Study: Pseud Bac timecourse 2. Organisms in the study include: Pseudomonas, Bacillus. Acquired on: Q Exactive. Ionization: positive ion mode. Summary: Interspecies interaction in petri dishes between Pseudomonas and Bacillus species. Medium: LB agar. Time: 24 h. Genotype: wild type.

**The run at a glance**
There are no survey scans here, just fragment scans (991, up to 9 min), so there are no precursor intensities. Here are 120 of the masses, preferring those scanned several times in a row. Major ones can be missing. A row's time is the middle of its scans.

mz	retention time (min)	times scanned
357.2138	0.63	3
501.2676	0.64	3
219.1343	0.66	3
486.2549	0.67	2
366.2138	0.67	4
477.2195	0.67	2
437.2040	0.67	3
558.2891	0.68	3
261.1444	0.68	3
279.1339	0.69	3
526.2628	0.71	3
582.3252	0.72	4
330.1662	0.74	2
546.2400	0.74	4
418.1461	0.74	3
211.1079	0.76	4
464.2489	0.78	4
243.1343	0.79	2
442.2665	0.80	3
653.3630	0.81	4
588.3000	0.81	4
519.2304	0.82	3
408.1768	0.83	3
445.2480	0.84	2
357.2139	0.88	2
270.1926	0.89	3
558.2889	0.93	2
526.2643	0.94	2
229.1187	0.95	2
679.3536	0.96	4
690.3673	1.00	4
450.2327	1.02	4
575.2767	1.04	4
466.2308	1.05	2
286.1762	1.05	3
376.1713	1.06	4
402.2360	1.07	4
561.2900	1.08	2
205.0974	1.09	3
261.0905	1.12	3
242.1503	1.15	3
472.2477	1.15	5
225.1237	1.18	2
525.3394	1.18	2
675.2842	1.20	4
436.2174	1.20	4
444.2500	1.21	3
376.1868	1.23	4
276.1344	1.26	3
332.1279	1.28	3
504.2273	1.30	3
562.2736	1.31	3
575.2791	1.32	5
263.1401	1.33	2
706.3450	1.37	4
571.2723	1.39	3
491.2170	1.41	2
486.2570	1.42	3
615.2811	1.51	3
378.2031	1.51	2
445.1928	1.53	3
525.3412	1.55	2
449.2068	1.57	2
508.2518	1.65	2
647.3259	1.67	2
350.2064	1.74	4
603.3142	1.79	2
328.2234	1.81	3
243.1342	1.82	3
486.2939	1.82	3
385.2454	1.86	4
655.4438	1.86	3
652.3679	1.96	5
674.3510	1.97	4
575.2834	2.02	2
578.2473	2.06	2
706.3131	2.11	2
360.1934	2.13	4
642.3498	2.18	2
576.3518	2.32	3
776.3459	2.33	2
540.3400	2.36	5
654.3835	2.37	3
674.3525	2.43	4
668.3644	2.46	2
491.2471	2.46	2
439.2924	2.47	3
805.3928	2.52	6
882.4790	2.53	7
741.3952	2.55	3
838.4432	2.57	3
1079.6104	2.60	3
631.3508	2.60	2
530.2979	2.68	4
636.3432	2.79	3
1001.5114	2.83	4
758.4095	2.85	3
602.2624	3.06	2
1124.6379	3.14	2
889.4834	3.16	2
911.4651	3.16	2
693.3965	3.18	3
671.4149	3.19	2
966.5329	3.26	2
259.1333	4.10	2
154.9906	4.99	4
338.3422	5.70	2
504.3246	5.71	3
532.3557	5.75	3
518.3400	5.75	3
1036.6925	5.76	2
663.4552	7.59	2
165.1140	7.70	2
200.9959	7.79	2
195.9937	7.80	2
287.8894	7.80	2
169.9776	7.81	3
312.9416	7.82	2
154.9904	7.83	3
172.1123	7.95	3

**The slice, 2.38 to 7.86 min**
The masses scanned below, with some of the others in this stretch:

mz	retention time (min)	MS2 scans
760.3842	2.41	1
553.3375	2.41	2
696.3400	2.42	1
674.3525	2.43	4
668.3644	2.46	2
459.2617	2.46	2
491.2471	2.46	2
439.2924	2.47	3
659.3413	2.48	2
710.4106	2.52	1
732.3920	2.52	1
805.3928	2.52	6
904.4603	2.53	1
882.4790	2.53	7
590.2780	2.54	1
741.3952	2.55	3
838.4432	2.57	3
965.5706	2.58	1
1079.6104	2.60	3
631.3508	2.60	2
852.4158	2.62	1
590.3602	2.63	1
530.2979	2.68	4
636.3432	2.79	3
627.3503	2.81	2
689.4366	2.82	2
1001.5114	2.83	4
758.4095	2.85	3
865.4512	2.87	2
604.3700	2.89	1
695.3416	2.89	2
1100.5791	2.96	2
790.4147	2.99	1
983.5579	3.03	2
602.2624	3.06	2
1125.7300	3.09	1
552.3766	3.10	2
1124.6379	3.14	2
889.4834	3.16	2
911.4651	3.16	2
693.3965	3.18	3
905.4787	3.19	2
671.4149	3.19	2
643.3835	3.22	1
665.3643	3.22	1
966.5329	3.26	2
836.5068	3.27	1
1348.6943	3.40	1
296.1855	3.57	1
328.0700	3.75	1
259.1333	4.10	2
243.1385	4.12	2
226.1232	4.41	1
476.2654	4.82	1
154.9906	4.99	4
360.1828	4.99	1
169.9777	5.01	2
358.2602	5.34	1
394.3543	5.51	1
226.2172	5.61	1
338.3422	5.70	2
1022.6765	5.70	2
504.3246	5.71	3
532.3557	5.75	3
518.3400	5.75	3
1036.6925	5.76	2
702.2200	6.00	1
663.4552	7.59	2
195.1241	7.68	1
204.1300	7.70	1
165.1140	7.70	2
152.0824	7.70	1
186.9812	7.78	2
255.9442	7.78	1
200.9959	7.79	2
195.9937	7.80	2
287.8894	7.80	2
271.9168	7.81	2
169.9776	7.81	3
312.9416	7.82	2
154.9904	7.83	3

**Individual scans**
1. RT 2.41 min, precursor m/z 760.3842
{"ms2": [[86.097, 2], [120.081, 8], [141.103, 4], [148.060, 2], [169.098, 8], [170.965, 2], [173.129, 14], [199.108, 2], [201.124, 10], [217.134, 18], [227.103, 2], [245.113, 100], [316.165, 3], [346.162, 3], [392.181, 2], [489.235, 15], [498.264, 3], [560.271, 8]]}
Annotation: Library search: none. No formula scored well. Fragments with one fitting formula: 173.129 C8H17N2O2+, 120.081 C8H10N+.

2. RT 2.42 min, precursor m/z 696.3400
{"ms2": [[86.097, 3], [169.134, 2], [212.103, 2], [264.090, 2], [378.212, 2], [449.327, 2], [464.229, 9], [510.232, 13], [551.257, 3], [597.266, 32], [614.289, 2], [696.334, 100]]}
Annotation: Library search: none. No formula scored well. Fragments with one fitting formula: 169.134 C9H17N2O+, 86.097 C5H12N+.

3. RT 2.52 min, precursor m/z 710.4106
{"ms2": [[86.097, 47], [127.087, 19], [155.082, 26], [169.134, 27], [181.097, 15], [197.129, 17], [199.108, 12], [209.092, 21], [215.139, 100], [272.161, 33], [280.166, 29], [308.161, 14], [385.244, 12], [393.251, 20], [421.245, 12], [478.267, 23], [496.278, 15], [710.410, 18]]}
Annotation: Tentatively CC(C)CC(NC(=O)C(NC(=O)C1CCCN1C(=O)C(N)CCC(=O)O)C(C)C)C(=O)NCC(=O)N1CCCC1C(=O)NC(C(=O)O)C(C)C or a related isomer (C33H55N7O10, [M+H]+). Estimated probability 0.60.
Assigned peaks:
- 86.097: C5H12N+
- 127.087: C6H11N2O+
- 155.082: C7H11N2O2+
- 169.134: C9H17N2O+
- 181.097: C9H13N2O2+
- 197.129: C10H17N2O2+
- 199.108: C9H15N2O3+
- 209.092: C10H13N2O3+
- 215.139: C10H19N2O3+
- 272.161: C12H22N3O4+
- 280.166: C14H22N3O3+
- 393.251: C20H33N4O4+
- 496.278: C23H38N5O7+
- 710.410: C33H56N7O10+ (precursor)

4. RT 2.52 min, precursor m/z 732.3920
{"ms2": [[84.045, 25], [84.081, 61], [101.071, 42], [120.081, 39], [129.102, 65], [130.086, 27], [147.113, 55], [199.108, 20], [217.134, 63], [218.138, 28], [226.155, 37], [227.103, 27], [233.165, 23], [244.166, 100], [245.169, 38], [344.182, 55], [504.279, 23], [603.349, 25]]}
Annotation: Elutes with scan 3, and together they fit one molecule, C33H55N7O10, as [M+H]+ there and [M+Na]+ here. Tentatively CC(C)CC(NC(=O)C(NC(=O)C1CCCN1C(=O)C(N)CCC(=O)O)C(C)C)C(=O)NCC(=O)N1CCCC1C(=O)NC(C(=O)O)C(C)C or a related isomer (C33H55N7O10, [M+Na]+). Estimated probability 0.52. Class: Polypeptides. Another ion of the same compound would help confirm this.
Assigned peaks:
- 84.045: C4H6NO+
- 84.081: C5H10N+
- 101.071: C4H9N2O+
- 120.081: C8H10N+
- 129.102: C6H13N2O+
- 130.086: C6H12NO2+
- 147.113: C6H15N2O2+
- 199.108: C9H15N2O3+
- 217.134: C13H17N2O+
- 226.155: C11H20N3O2+
- 227.103: C10H15N2O4+
- 233.165: C14H21N2O+
- 244.166: C11H22N3O3+
- 603.349: C28H48N6NaO7+

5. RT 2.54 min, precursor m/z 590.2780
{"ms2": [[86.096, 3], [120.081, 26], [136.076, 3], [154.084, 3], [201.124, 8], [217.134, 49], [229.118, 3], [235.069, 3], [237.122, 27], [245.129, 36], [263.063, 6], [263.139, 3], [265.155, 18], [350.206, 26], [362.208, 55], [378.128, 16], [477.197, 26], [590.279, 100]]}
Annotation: Ion formula probably C26H41N5NaO9+. A better scan would help confirm this. Estimated probability 0.58.
Assigned peaks:
- 86.096: C5H12N+
- 120.081: C8H10N+
- 136.076: C8H10NO+
- 154.084: C6H13NNaO2+
- 201.124: C9H17N2O3+
- 217.134: C13H17N2O+
- 229.118: C10H17N2O4+
- 235.069: C9H12N2NaO4+
- 237.122: C10H18N2NaO3+
- 245.129: C14H17N2O2+
- 263.139: C14H19N2O3+
- 265.155: C14H21N2O3+
- 350.206: C16H29N3NaO4+
- 378.128: C15H21N3NaO7+
- 590.279: C26H41N5NaO9+ (precursor)

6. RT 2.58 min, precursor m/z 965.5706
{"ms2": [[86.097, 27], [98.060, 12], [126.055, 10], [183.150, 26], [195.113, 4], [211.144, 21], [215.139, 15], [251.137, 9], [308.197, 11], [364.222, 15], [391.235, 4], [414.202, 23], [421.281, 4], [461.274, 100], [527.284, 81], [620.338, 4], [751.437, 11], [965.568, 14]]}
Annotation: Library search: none. No formula scored well. Fragments with one fitting formula: 126.055 C6H8NO2+, 98.060 C5H8NO+, 86.097 C5H12N+.

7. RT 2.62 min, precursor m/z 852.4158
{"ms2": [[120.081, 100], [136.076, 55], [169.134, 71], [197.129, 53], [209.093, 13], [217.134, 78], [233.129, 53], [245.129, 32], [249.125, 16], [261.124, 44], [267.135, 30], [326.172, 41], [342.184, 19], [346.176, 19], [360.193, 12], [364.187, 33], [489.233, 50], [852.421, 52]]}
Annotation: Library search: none. No formula scored well. Fragments with one fitting formula: 169.134 C9H17N2O+, 136.076 C8H10NO+, 120.081 C8H10N+.

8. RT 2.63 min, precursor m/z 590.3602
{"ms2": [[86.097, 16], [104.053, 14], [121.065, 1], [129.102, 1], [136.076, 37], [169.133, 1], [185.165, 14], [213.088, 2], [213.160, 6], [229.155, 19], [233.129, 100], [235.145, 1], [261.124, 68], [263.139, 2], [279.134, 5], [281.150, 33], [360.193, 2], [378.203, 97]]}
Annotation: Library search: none. Candidate ion formulas, none certain: C35H48N3O5+, score 0.32. Fragments with one fitting formula: 136.076 C8H10NO+, 86.097 C5H12N+.

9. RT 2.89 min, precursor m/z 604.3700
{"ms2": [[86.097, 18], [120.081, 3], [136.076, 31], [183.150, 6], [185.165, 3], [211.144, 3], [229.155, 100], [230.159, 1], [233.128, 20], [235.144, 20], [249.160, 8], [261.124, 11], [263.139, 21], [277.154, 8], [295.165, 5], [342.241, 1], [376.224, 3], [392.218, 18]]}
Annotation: Ion C31H50N5O7+, likely [M+H]+ of C31H49N5O7; structure open. Estimated probability 0.80.
Assigned peaks:
- 86.097: C5H12N+
- 136.076: C8H10NO+
- 183.150: C10H19N2O+
- 229.155: C11H21N2O3+
- 233.128: C13H17N2O2+
- 235.144: C13H19N2O2+
- 249.160: C14H21N2O2+
- 261.124: C14H17N2O3+
- 263.139: C14H19N2O3+
- 277.154: C15H21N2O3+
- 295.165: C15H23N2O4+
- 392.218: C20H30N3O5+

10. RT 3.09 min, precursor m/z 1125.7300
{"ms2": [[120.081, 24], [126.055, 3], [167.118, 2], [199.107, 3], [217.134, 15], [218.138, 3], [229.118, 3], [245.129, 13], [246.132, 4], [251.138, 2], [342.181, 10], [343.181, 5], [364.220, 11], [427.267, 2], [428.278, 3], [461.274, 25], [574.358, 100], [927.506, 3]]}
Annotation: Ion formula C56H98N10NaO12+; adduct and structure open. Another ion of the same compound would help confirm this. Much of the strong signal is not assigned to this ion.

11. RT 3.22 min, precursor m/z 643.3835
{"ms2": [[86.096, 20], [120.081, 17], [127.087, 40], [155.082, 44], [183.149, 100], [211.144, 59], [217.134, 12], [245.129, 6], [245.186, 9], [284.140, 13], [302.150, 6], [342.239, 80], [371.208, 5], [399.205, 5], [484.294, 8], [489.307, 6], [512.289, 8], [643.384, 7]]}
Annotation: Tentatively CCC(C)C(NC(=O)C1CCCN1C(=O)C(Cc1ccccc1)NC(=O)C1CCCN1C(=O)CN)C(=O)NC(CC(C)C)C(=O)O or a related isomer (C33H50N6O7, [M+H]+). Estimated probability 0.50. Class: Polypeptides.
Ranked candidates for C33H50N6O7 [M+H]+:
- CCC(C)C(NC(=O)C1CCCN1C(=O)C(Cc1ccccc1)NC(=O)C1CCCN1C(=O)CN)C(=O)NC(CC(C)C)C(=O)O (0.14)
- CCC(C)C(NC(=O)C(NC(=O)C1CCCN1C(=O)C(Cc1ccccc1)NC(=O)C1CCCN1C(=O)CN)C(C)CC)C(=O)O (0.09)
- CC(C)CC(NC(=O)C(CC(C)C)NC(=O)C1CCCN1C(=O)C(Cc1ccccc1)NC(=O)C1CCCN1C(=O)CN)C(=O)O (in silico) (0.04)
- none of these (0.73)
Assigned peaks:
- 86.096: C5H12N+
- 120.081: C8H10N+
- 127.087: C6H11N2O+
- 155.082: C7H11N2O2+
- 183.149: C10H19N2O+
- 211.144: C11H19N2O2+
- 217.134: C13H17N2O+
- 245.129: C14H17N2O2+
- 245.186: C12H25N2O3+
- 284.140: C16H18N3O2+
- 302.150: C16H20N3O3+
- 342.239: C17H32N3O4+
- 489.307: C26H41N4O5+
- 643.384: C33H51N6O7+ (precursor)

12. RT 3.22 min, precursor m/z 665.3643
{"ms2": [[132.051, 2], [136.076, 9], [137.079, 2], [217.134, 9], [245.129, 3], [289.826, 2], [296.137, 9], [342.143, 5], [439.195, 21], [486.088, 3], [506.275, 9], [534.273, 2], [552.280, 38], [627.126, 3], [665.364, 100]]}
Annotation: Appears at about the same time as scan 11, and together they fit one molecule, C33H50N6O7, as [M+H]+ there and [M+Na]+ here. So this ion is probably C33H50N6NaO7+.
Assigned peaks:
- 136.076: C8H10NO+
- 217.134: C13H17N2O+
- 245.129: C14H17N2O2+
- 296.137: C15H19N3NaO2+
- 665.364: C33H50N6NaO7+ (precursor)

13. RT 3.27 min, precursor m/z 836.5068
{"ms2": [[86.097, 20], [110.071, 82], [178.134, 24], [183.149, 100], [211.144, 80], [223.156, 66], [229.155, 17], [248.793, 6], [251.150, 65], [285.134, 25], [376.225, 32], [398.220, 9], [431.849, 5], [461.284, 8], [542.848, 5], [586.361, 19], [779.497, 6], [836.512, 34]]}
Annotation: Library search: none. No formula scored well. Fragments with one fitting formula: 110.071 C5H8N3+, 86.097 C5H12N+.

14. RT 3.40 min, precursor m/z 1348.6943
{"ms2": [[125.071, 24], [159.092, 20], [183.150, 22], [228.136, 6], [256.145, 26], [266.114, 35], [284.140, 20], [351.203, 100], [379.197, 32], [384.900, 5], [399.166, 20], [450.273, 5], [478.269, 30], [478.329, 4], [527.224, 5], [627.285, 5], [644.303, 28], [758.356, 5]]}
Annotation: Ion formula probably C63H94N15O18+. Estimated probability 0.61.
Assigned peaks:
- 125.071: C6H9N2O+
- 159.092: C10H11N2+
- 183.150: C10H19N2O+
- 256.145: C15H18N3O+
- 266.114: C12H16N3O4+
- 284.140: C16H18N3O2+

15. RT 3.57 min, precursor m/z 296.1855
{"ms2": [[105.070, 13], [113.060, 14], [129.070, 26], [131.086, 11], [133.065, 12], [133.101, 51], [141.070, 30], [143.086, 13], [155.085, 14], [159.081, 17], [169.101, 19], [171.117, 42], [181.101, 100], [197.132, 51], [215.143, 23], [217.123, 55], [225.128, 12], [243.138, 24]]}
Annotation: Ion C16H26NO4+, likely [M+NH4]+ of C16H22O4; structure open. Estimated probability 0.81.
Assigned peaks:
- 105.070: C8H9+
- 113.060: C6H9O2+
- 129.070: C10H9+
- 131.086: C10H11+
- 133.065: C9H9O+
- 133.101: C10H13+
- 141.070: C11H9+
- 143.086: C11H11+
- 155.085: C12H11+
- 159.081: C11H11O+
- 169.101: C13H13+
- 171.117: C13H15+
- 181.101: C14H13+
- 197.132: C15H17+
- 215.143: C15H19O+
- 217.123: C14H17O2+
- 225.128: C16H17O+
- 243.138: C16H19O2+

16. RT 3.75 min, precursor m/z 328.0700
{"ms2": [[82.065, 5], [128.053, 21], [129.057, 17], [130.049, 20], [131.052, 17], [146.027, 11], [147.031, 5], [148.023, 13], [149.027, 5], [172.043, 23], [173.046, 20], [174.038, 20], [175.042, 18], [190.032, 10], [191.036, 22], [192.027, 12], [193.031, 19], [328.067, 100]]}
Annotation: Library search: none. No formula scored well. Fragments with one fitting formula: 82.065 C5H8N+.

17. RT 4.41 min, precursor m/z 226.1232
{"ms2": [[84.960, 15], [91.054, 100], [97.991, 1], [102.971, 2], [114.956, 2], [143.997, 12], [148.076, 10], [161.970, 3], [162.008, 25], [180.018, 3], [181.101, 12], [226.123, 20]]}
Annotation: Ion C15H16NO+, likely [M+H]+ of C15H15NO; structure open. Estimated probability 0.82.
Ranked candidates for C15H15NO [M+H]+:
- N-Benzyl-2-phenylacetamide, O=C(Cc1ccccc1)NCc1ccccc1 (0.35)
- N,N-dibenzylformamide, O=CN(Cc1ccccc1)Cc1ccccc1 (0.04)
- none of these (0.61)
Assigned peaks:
- 91.054: C7H7+
- 148.076: C9H10NO+
- 181.101: C14H13+
- 226.123: C15H16NO+ (precursor)

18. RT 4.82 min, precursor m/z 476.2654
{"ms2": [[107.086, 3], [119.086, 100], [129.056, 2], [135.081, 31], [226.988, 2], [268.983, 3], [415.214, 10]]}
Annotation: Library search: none. Candidate ion formulas, none certain: C26H38NO7+, score 0.75. If C26H38NO7+: fragment formulas: 415.214 C24H31O6+, 135.081 C9H11O+, 119.086 C9H11+.

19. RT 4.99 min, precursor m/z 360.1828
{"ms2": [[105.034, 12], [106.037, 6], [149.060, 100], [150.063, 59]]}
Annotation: Ion formula probably C20H26NO5+. Estimated probability 0.53.
Assigned peaks:
- 105.034: C7H5O+
- 149.060: C9H9O2+

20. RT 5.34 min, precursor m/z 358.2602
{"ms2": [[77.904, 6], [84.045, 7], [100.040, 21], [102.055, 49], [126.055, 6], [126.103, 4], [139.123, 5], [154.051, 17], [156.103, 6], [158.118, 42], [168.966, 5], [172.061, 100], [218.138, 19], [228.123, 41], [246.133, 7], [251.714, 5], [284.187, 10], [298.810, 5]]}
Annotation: Ion C19H36NO5+, likely [M+H]+ of C19H35NO5; structure open. Estimated probability 0.89. Class: Carboxylic acids and derivatives.
Assigned peaks:
- 84.045: C4H6NO+
- 100.040: C4H6NO2+
- 102.055: C4H8NO2+
- 126.055: C6H8NO2+
- 154.051: C7H8NO3+
- 156.103: C8H14NO2+
- 158.118: C8H16NO2+
- 172.061: C7H10NO4+
- 218.138: C10H20NO4+
- 228.123: C11H18NO4+

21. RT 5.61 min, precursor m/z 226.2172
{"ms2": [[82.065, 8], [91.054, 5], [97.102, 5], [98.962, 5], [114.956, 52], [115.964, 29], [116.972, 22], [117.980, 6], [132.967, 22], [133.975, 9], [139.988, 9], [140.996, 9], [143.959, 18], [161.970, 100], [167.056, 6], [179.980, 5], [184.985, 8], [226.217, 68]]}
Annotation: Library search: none. No formula scored well. Fragments with one fitting formula: 82.065 C5H8N+.

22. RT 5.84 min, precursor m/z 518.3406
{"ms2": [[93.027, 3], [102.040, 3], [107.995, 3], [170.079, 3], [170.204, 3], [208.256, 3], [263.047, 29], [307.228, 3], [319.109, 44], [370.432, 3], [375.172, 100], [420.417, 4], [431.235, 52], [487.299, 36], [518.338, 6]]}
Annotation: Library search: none. Candidate ion formulas, none certain: C30H49NO4P+, score 0.31. Losses from the precursor: CH5N to 487.299.

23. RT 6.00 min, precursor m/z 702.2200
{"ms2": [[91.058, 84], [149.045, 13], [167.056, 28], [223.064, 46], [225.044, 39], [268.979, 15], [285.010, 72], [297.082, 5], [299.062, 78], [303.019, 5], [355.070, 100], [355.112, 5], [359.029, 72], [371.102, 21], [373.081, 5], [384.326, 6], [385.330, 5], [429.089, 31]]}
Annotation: Reads as siloxane background ion. Estimated probability 0.95.

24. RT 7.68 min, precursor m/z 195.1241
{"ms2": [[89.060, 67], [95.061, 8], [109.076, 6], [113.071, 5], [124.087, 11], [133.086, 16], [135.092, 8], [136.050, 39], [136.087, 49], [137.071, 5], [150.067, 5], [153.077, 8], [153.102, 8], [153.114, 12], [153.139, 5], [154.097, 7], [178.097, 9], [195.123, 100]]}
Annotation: Ion formula probably C9H15N4O+. This spectrum alone may not be enough to confirm it. Estimated probability 0.77.
Ranked candidates for C9H14N4O [M+H]+:
- N#CCCN(CCC#N)CCC(N)=O (in silico) (0.14)
- none of these (0.86)
Assigned peaks:
- 95.061: C5H7N2+
- 109.076: C6H9N2+
- 113.071: C5H9N2O+
- 124.087: C6H10N3+
- 135.092: C8H11N2+
- 136.050: C6H6N3O+
- 136.087: C7H10N3+
- 137.071: C7H9N2O+
- 150.067: C7H8N3O+
- 153.077: C6H9N4O+
- 153.102: C8H13N2O+
- 153.114: C7H13N4+
- 154.097: C7H12N3O+
- 178.097: C9H12N3O+
- 195.123: C9H15N4O+ (precursor)

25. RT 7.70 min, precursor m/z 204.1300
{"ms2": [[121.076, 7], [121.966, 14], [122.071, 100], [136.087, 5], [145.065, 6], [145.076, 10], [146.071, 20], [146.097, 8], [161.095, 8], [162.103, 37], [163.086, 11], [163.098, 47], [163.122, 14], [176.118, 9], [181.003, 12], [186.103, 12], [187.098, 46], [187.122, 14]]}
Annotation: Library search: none. No formula scored well.

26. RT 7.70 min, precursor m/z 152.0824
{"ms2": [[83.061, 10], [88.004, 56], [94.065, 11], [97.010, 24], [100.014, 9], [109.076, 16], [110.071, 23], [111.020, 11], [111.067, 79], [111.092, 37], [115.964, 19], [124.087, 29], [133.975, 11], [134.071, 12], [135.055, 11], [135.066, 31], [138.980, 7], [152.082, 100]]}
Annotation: Ion C7H10N3O+, likely [M+H]+ of C7H9N3O; structure open.

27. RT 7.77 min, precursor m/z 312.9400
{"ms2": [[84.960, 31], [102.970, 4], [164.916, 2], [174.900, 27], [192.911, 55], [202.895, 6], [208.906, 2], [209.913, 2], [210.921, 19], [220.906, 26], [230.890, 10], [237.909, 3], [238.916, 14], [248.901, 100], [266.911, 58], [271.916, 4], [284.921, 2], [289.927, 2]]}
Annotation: Reads as inorganic or metal-containing ion. Estimated probability 0.80.

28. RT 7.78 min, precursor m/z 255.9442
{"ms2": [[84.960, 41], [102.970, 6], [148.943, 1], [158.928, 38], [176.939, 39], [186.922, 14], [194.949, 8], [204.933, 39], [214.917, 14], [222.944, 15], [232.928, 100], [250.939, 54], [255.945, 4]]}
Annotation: Reads as inorganic or metal-containing ion. Estimated probability 0.80.

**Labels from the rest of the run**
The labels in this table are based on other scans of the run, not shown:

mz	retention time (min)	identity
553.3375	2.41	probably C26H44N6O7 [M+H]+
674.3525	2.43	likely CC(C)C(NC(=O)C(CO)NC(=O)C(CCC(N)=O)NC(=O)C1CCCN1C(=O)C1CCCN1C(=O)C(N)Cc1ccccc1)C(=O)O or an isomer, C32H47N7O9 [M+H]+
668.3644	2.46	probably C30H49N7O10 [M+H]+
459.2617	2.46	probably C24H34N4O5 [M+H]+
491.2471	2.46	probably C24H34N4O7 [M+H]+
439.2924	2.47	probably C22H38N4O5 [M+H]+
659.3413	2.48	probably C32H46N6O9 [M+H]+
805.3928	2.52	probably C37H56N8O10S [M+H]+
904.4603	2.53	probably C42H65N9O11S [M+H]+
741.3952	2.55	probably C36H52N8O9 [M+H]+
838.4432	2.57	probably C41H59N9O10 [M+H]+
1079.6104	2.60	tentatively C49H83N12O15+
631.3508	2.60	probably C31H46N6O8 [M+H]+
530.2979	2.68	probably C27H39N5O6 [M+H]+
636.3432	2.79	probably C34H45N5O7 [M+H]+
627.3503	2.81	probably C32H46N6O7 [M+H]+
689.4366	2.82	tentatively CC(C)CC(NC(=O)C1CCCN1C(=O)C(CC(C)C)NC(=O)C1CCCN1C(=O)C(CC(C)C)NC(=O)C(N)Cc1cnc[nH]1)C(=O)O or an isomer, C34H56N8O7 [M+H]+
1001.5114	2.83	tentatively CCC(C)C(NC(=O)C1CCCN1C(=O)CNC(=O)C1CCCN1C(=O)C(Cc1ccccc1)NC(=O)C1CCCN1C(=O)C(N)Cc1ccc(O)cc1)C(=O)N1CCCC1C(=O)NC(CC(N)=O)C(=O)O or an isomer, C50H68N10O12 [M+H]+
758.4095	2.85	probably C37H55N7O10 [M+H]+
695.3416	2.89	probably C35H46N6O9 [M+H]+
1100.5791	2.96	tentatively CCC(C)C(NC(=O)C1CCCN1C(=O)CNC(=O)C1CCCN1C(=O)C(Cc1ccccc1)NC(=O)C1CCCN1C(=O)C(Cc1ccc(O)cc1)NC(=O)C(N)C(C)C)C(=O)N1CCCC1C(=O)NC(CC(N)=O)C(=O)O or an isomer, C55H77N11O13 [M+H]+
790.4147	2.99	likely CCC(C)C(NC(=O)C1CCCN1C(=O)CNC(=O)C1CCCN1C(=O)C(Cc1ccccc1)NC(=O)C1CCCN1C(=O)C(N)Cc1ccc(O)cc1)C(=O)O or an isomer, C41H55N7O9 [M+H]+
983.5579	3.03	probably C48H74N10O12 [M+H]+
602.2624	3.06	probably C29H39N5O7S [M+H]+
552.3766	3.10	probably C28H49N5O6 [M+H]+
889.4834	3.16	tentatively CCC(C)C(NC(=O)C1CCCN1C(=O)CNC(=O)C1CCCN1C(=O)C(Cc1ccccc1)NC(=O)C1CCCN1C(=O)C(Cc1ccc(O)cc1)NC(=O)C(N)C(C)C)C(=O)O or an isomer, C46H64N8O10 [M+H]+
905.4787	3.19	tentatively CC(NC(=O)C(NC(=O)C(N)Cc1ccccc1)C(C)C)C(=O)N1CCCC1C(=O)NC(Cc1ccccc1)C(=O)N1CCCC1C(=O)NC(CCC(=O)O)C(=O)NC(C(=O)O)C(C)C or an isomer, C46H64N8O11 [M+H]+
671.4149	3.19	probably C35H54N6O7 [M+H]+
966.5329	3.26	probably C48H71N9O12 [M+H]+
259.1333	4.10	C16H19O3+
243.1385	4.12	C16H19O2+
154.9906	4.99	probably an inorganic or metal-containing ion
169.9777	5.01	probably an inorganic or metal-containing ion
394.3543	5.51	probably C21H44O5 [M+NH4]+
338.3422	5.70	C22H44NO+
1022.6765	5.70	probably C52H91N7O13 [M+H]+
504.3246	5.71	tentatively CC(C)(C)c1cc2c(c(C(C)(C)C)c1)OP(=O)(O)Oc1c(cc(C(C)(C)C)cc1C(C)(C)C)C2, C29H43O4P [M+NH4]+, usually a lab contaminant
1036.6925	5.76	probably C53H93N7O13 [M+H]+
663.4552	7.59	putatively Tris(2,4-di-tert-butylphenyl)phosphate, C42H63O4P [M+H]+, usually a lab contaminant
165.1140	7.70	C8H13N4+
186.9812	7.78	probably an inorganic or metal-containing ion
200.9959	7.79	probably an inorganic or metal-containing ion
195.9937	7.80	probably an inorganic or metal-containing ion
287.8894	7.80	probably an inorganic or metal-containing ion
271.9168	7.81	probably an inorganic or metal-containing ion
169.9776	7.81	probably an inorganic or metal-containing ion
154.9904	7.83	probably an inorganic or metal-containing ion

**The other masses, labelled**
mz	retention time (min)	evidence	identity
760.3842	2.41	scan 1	unassigned
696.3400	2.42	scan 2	unassigned
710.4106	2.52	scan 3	tentatively CC(C)CC(NC(=O)C(NC(=O)C1CCCN1C(=O)C(N)CCC(=O)O)C(C)C)C(=O)NCC(=O)N1CCCC1C(=O)NC(C(=O)O)C(C)C or an isomer, C33H55N7O10 [M+H]+
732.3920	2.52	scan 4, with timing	probably [M+Na]+ of the molecule that gives 710.4106 (C33H55N7O10)
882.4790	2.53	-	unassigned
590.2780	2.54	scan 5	tentatively C26H41N5NaO9+
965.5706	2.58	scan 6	unassigned
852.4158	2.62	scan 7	unassigned
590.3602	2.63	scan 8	unassigned
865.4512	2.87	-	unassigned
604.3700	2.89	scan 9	probably C31H49N5O7 [M+H]+
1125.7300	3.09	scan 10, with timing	probably [2M+Na]+ of the molecule that gives 552.3766 (C28H49N5O6)
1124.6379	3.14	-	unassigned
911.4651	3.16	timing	probably [M+Na]+ of the molecule that gives 889.4834 (C46H64N8O10)
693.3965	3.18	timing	probably [M+Na]+ of the molecule that gives 671.4149 (C35H54N6O7)
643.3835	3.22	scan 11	tentatively CCC(C)C(NC(=O)C1CCCN1C(=O)C(Cc1ccccc1)NC(=O)C1CCCN1C(=O)CN)C(=O)NC(CC(C)C)C(=O)O or an isomer, C33H50N6O7 [M+H]+
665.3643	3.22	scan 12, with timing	probably [M+Na]+ of the molecule that gives 643.3835 (C33H50N6O7)
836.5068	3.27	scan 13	unassigned
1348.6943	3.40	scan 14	tentatively C63H94N15O18+
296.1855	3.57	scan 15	probably C16H22O4 [M+NH4]+
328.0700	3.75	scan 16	unassigned
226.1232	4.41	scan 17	probably C15H15NO [M+H]+
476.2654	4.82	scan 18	unassigned
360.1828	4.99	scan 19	tentatively C20H26NO5+
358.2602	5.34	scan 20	probably C19H35NO5 [M+H]+
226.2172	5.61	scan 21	unassigned
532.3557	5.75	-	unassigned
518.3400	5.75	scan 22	unassigned
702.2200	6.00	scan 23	probably a siloxane background ion
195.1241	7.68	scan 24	tentatively C9H15N4O+
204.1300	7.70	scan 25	unassigned
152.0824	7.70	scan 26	probably C7H9N3O [M+H]+
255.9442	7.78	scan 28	probably an inorganic or metal-containing ion
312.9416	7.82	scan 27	probably an inorganic or metal-containing ion

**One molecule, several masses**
- At 2.52 min, 2 masses probably come from one molecule, tentatively CC(C)CC(NC(=O)C(NC(=O)C1CCCN1C(=O)C(N)CCC(=O)O)C(C)C)C(=O)NCC(=O)N1CCCC1C(=O)NC(C(=O)O)C(C)C or an isomer (C33H55N7O10): 710.4106 [M+H]+ and 732.3920 [M+Na]+.
- At 3.10 min, 2 masses probably come from one molecule, C28H49N5O6: 552.3766 [M+H]+ and 1125.7300 [2M+Na]+.
- At 3.16 min, 2 masses probably come from one molecule, tentatively CCC(C)C(NC(=O)C1CCCN1C(=O)CNC(=O)C1CCCN1C(=O)C(Cc1ccccc1)NC(=O)C1CCCN1C(=O)C(Cc1ccc(O)cc1)NC(=O)C(N)C(C)C)C(=O)O or an isomer (C46H64N8O10): 889.4834 [M+H]+ and 911.4651 [M+Na]+.
- At 3.19 min, 2 masses probably come from one molecule, C35H54N6O7: 671.4149 [M+H]+ and 693.3965 [M+Na]+.
- At 3.22 min, 2 masses probably come from one molecule, tentatively CCC(C)C(NC(=O)C1CCCN1C(=O)C(Cc1ccccc1)NC(=O)C1CCCN1C(=O)CN)C(=O)NC(CC(C)C)C(=O)O or an isomer (C33H50N6O7): 643.3835 [M+H]+ and 665.3643 [M+Na]+.